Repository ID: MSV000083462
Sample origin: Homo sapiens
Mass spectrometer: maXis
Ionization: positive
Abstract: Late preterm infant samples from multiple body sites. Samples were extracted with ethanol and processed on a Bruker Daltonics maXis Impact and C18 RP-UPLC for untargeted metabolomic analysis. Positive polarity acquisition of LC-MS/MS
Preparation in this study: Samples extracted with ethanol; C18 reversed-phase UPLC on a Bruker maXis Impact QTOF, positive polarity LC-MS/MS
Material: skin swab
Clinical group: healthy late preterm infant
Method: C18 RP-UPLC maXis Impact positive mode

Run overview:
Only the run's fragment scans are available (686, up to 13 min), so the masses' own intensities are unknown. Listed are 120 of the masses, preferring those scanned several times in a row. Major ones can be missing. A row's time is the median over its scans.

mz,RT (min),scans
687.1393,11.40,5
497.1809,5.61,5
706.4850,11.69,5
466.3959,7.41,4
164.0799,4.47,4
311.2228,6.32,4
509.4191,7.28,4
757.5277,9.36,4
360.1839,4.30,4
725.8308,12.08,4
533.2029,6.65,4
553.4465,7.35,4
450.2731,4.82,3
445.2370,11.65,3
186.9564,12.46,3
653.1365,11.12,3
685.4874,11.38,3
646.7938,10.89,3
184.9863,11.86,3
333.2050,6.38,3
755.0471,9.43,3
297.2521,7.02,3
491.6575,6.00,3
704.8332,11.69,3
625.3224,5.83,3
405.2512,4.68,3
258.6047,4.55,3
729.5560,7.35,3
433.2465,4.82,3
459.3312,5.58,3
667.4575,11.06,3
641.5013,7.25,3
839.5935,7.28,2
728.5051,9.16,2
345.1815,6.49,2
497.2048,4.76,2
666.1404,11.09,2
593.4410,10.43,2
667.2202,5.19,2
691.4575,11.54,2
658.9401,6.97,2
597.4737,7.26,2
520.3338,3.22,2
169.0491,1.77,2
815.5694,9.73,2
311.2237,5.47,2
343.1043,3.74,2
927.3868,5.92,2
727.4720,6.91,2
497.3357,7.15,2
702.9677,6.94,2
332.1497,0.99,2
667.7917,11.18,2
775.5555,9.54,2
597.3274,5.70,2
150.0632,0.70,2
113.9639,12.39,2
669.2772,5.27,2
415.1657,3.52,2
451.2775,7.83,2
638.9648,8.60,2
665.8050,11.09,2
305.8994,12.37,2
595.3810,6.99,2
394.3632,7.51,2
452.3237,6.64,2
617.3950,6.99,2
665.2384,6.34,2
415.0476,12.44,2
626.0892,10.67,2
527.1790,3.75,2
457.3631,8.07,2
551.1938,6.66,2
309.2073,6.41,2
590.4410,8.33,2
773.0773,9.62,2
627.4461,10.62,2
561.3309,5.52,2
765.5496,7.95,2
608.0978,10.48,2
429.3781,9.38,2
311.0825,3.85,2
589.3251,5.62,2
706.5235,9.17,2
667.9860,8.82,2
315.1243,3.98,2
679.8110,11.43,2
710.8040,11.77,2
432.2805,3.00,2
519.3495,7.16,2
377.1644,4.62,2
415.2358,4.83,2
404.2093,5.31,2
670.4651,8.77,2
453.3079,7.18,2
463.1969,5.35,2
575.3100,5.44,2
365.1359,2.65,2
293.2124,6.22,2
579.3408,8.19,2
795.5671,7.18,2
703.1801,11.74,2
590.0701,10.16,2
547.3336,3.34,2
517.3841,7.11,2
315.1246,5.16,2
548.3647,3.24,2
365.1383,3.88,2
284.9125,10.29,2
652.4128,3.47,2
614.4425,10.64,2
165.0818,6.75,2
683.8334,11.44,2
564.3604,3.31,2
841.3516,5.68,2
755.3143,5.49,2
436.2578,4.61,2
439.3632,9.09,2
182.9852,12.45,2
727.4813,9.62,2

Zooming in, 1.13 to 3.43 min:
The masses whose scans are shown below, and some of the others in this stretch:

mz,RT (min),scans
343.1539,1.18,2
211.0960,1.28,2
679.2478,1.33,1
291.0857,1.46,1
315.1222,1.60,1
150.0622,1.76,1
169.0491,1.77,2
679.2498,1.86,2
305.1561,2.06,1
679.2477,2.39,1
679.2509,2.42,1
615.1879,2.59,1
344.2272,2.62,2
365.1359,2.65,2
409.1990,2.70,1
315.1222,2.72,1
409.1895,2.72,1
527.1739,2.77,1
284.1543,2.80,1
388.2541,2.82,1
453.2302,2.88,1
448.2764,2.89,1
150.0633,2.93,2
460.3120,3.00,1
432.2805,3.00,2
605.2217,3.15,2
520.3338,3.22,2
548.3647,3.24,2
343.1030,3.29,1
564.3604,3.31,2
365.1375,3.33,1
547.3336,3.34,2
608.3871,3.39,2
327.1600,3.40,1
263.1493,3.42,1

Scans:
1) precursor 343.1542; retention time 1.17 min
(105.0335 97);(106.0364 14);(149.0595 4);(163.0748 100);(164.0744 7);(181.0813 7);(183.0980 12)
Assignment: Peaks explained: 163.0748 C10H11O2+, 149.0595 C9H9O2+, 105.0335 C7H5O+. Tentatively Di(propylene glycol) dibenzoate, CC(COCC(C)OC(=O)c1ccccc1)OC(=O)c1ccccc1 (C20H22O5, [M+H]+). Confidence 0.60. Class: Benzene and substituted derivatives.
Structure candidates for C20H22O5 [M+H]+, most likely first:
  Di(propylene glycol) dibenzoate, CC(COCC(C)OC(=O)c1ccccc1)OC(=O)c1ccccc1 (0.60)
  2-(2-benzoyloxypropoxy)propyl benzoate, CC(COC(=O)c1ccccc1)OCC(C)OC(=O)c1ccccc1 (0.11)
  3-(3-benzoyloxypropoxy)propyl benzoate, O=C(OCCCOCCCOC(=O)c1ccccc1)c1ccccc1 (0.10)
  2-(1-benzoyloxypropan-2-yloxy)propyl benzoate, CC(COC(=O)c1ccccc1)OC(C)COC(=O)c1ccccc1 (0.09)
  none of these (0.10)

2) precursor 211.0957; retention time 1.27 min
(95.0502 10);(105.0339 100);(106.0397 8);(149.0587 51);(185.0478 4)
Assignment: Fragment formulas: 149.0587 C9H9O2+, 105.0339 C7H5O+, 95.0502 C6H7O+. Likely 2-(2-Hydroxyethoxy)ethyl benzoate, O=C(OCCOCCO)c1ccccc1 (C11H14O4, [M+H]+). Confidence 0.75. Class: Benzene and substituted derivatives.
Structure candidates for C11H14O4 [M+H]+, most likely first:
  2-(2-Hydroxyethoxy)ethyl benzoate, O=C(OCCOCCO)c1ccccc1 (0.75)
  none of these (0.25)

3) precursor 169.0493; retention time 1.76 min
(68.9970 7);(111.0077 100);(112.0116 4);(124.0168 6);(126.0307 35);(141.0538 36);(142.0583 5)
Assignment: Assigned ions: 141.0538 C7H9O3+, 111.0077 C5H3O3+. Tentatively 2,6-Dimethoxyquinone, COC1=CC(=O)C=C(OC)C1=O (C8H8O4, [M+H]+). Confidence 0.60. Class: Organooxygen compounds.
Structure candidates for C8H8O4 [M+H]+, most likely first:
  2,6-Dimethoxyquinone, COC1=CC(=O)C=C(OC)C1=O (0.60)
  2,5-Dimethoxy-1,4-benzoquinone, COC1=CC(=O)C(OC)=CC1=O (0.14)
  4,5-dimethoxycyclohexa-3,5-diene-1,2-dione, COC1=CC(=O)C(=O)C=C1OC (0.05)
  3,5-dimethoxycyclohexa-3,5-diene-1,2-dione, COC1=CC(=O)C(=O)C(OC)=C1 (0.04)
  none of these (0.17)

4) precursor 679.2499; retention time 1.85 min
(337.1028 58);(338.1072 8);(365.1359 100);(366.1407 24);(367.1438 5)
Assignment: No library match. Ranked ion formulas (unconfirmed): C29H43O18+ 0.10.

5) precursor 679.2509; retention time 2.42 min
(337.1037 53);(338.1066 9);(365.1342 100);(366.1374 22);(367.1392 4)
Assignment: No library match. Ranked ion formulas (unconfirmed): C29H43O18+ 0.08.

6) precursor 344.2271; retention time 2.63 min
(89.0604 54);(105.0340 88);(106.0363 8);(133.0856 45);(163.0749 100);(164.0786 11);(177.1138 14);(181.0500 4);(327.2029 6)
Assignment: Assigned ions: 163.0749 C10H11O2+, 105.0340 C7H5O+, 89.0604 C4H9O2+. Likely heptaethylene glycol, OCCOCCOCCOCCOCCOCCOCCO (C14H30O8, [M+NH4]+). Confidence 0.89. Class: Organooxygen compounds.
Structure candidates for C14H30O8 [M+NH4]+, most likely first:
  heptaethylene glycol, OCCOCCOCCOCCOCCOCCOCCO (0.89)
  none of these (0.11)

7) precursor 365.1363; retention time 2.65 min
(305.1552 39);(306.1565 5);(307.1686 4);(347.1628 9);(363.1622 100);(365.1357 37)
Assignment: Tentative composition C20H22NaO5+. Another ion of the same compound would help confirm this. Some main peaks are unassigned, so the spectrum may be mixed.

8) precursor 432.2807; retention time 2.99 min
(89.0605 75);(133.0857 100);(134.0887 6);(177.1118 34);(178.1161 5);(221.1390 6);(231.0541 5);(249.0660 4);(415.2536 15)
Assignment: Likely Nonaethylene glycol, OCCOCCOCCOCCOCCOCCOCCOCCOCCO (C18H38O10, [M+NH4]+). Confidence 0.87. Class: Organooxygen compounds.
Structure candidates for C18H38O10 [M+NH4]+, most likely first:
  Nonaethylene glycol, OCCOCCOCCOCCOCCOCCOCCOCCOCCO (0.87)
  none of these (0.13)

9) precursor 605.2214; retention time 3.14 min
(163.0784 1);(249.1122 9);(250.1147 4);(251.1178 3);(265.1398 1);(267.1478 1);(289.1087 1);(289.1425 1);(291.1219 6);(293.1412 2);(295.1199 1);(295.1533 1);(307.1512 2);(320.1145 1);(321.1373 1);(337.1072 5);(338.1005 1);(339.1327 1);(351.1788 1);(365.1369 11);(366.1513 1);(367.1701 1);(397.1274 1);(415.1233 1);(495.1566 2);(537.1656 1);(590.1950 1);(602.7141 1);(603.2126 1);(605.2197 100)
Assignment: Ion C28H38NaO13+, likely [M+Na]+ of C28H38O13; structure open. A better scan would help confirm this. Confidence 0.86.

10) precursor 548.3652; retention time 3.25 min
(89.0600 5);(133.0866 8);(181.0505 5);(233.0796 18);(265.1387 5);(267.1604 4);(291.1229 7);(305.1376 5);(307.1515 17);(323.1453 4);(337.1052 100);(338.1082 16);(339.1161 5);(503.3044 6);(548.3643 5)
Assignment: Composition C24H54NO12+; not identified further. A better scan would help confirm this. Some main peaks are unassigned, so the spectrum may be mixed.

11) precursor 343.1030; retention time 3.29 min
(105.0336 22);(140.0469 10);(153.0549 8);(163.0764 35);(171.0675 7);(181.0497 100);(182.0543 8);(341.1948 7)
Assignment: Assigned product ions: 181.0497 C9H9O4+, 163.0764 C10H11O2+, 153.0549 C8H9O3+, 105.0336 C7H5O+. Tentatively COc1cc(C(=O)OCC2OC(O)C(O)C(O)C2O)cc(OC)c1O or a related isomer (C15H20O10, [M+H-H2O]+). Confidence 0.51.
Structure candidates for C15H20O10 [M+H-H2O]+, most likely first:
  COc1cc(C(=O)OCC2OC(O)C(O)C(O)C2O)cc(OC)c1O (0.30)
  Benzoic acid + 1O, 2MeO, O-Hex, COc1cc(C(=O)OC2OC(CO)C(O)C(O)C2O)cc(OC)c1O (0.08)
  COc1cc(C(=O)OC2C(O)OC(CO)C(O)C2O)cc(OC)c1O (0.05)
  COc1cc(C(=O)OC2C(O)C(O)OC(CO)C2O)cc(OC)c1O (in silico) (0.04)
  none of these (0.53)

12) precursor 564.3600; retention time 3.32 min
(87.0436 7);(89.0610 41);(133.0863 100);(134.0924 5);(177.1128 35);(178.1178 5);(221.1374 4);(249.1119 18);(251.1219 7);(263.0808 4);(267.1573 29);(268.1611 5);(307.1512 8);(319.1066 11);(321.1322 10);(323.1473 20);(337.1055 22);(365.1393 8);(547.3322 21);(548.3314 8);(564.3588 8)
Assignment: Fragment formulas: 267.1573 C15H23O4+, 177.1128 C8H17O4+, 133.0863 C6H13O3+, 89.0610 C4H9O2+. Likely dodecaethylene glycol, OCCOCCOCCOCCOCCOCCOCCOCCOCCOCCOCCOCCO (C24H50O13, [M+NH4]+). Confidence 0.74. Class: Organooxygen compounds.
Structure candidates for C24H50O13 [M+NH4]+, most likely first:
  dodecaethylene glycol, OCCOCCOCCOCCOCCOCCOCCOCCOCCOCCOCCOCCO (0.74)
  none of these (0.26)

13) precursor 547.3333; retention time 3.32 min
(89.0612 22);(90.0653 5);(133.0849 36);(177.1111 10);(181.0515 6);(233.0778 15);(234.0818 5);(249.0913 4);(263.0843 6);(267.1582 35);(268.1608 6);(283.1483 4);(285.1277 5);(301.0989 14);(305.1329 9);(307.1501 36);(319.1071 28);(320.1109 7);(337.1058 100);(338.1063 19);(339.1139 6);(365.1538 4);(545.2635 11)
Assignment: Appears at about the same time as scan 12, and the two masses fit one molecule, C24H50O13, as [M+NH4]+ there and [M+H]+ here. So this ion is probably C24H51O13+.

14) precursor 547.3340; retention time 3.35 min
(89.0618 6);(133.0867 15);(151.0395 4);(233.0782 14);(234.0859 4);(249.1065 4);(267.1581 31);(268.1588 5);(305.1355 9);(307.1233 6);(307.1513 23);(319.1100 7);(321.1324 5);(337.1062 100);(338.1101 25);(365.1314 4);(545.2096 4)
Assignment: Appears at about the same time as scan 12, and together they fit one molecule, C24H50O13, as [M+NH4]+ there and [M+H]+ here. The ion is then C24H51O13+.

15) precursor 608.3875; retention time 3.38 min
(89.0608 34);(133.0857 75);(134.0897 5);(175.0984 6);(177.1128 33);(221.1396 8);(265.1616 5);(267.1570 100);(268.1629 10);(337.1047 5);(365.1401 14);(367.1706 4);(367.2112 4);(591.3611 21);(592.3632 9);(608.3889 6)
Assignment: Assigned product ions: 267.1570 C15H23O4+, 133.0857 C6H13O3+, 89.0608 C4H9O2+. Likely HO-PEG13-OH, OCCOCCOCCOCCOCCOCCOCCOCCOCCOCCOCCOCCOCCO (C26H54O14, [M+NH4]+). Confidence 0.72. Class: Organooxygen compounds.
Structure candidates for C26H54O14 [M+NH4]+, most likely first:
  HO-PEG13-OH, OCCOCCOCCOCCOCCOCCOCCOCCOCCOCCOCCOCCOCCO (0.72)
  none of these (0.28)

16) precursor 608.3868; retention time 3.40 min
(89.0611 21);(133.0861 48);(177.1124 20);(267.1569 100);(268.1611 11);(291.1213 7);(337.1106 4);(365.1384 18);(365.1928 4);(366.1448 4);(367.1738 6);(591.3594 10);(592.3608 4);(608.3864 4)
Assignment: Assigned ions: 267.1569 C15H23O4+, 177.1124 C8H17O4+, 133.0861 C6H13O3+, 89.0611 C4H9O2+. Tentatively HO-PEG13-OH, OCCOCCOCCOCCOCCOCCOCCOCCOCCOCCOCCOCCOCCO (C26H54O14, [M+NH4]+). Confidence 0.68.
Structure candidates for C26H54O14 [M+NH4]+, most likely first:
  HO-PEG13-OH, OCCOCCOCCOCCOCCOCCOCCOCCOCCOCCOCCOCCOCCO (0.68)
  none of these (0.32)

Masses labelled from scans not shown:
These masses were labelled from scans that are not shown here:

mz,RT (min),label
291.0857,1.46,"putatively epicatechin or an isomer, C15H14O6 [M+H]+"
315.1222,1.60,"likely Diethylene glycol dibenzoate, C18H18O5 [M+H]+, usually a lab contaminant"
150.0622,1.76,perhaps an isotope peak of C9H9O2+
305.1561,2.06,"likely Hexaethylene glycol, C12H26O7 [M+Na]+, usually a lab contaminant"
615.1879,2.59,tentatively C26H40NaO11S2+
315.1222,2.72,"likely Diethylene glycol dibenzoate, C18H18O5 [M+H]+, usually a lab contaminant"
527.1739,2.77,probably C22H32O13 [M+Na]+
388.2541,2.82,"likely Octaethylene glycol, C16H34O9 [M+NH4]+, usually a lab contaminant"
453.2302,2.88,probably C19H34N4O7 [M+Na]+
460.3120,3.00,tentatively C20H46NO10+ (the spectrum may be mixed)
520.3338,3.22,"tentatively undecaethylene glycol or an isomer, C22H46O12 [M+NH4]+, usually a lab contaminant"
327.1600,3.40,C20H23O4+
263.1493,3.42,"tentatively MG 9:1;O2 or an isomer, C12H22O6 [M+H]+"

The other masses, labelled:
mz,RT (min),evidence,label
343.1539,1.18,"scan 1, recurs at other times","tentatively Di(propylene glycol) dibenzoate, C20H22O5 [M+H]+, usually a lab contaminant (perhaps background, or a peak's tail)"
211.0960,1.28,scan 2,"likely 2-(2-Hydroxyethoxy)ethyl benzoate, C11H14O4 [M+H]+, usually a lab contaminant"
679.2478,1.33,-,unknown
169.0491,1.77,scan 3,"tentatively 2,6-Dimethoxyquinone, C8H8O4 [M+H]+"
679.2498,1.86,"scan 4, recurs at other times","unknown (perhaps background, or a peak's tail)"
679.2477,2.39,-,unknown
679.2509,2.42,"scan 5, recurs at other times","unknown (perhaps background, or a peak's tail)"
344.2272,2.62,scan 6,"likely heptaethylene glycol, C14H30O8 [M+NH4]+, usually a lab contaminant"
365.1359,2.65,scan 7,tentatively C20H22NaO5+ (the spectrum may be mixed)
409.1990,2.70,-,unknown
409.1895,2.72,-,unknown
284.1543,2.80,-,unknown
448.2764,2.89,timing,probably [M+NH4]+ of the molecule that gives 453.2302 (C19H34N4O7)
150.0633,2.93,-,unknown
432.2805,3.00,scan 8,"likely Nonaethylene glycol, C18H38O10 [M+NH4]+, usually a lab contaminant"
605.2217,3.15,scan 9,probably C28H38O13 [M+Na]+
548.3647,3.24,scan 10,probably C24H54NO12+ (the spectrum may be mixed)
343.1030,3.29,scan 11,"tentatively COc1cc(C(=O)OCC2OC(O)C(O)C(O)C2O)cc(OC)c1O or an isomer, C15H20O10 [M+H-H2O]+"
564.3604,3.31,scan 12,"likely dodecaethylene glycol, C24H50O13 [M+NH4]+, usually a lab contaminant"
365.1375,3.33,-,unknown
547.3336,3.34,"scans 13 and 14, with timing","probably [M+H]+ of the molecule that gives 564.3604 (likely dodecaethylene glycol), usually a lab contaminant"
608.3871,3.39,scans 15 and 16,"likely HO-PEG13-OH, C26H54O14 [M+NH4]+, usually a lab contaminant"

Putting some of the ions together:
- At 2.88 min, 2 masses probably come from one molecule, C19H34N4O7: 453.2302 [M+Na]+ and 448.2764 [M+NH4]+.
- At 3.31 min, 2 masses probably come from one molecule, likely dodecaethylene glycol (C24H50O13), usually a lab contaminant: 564.3604 [M+NH4]+ and 547.3336 [M+H]+.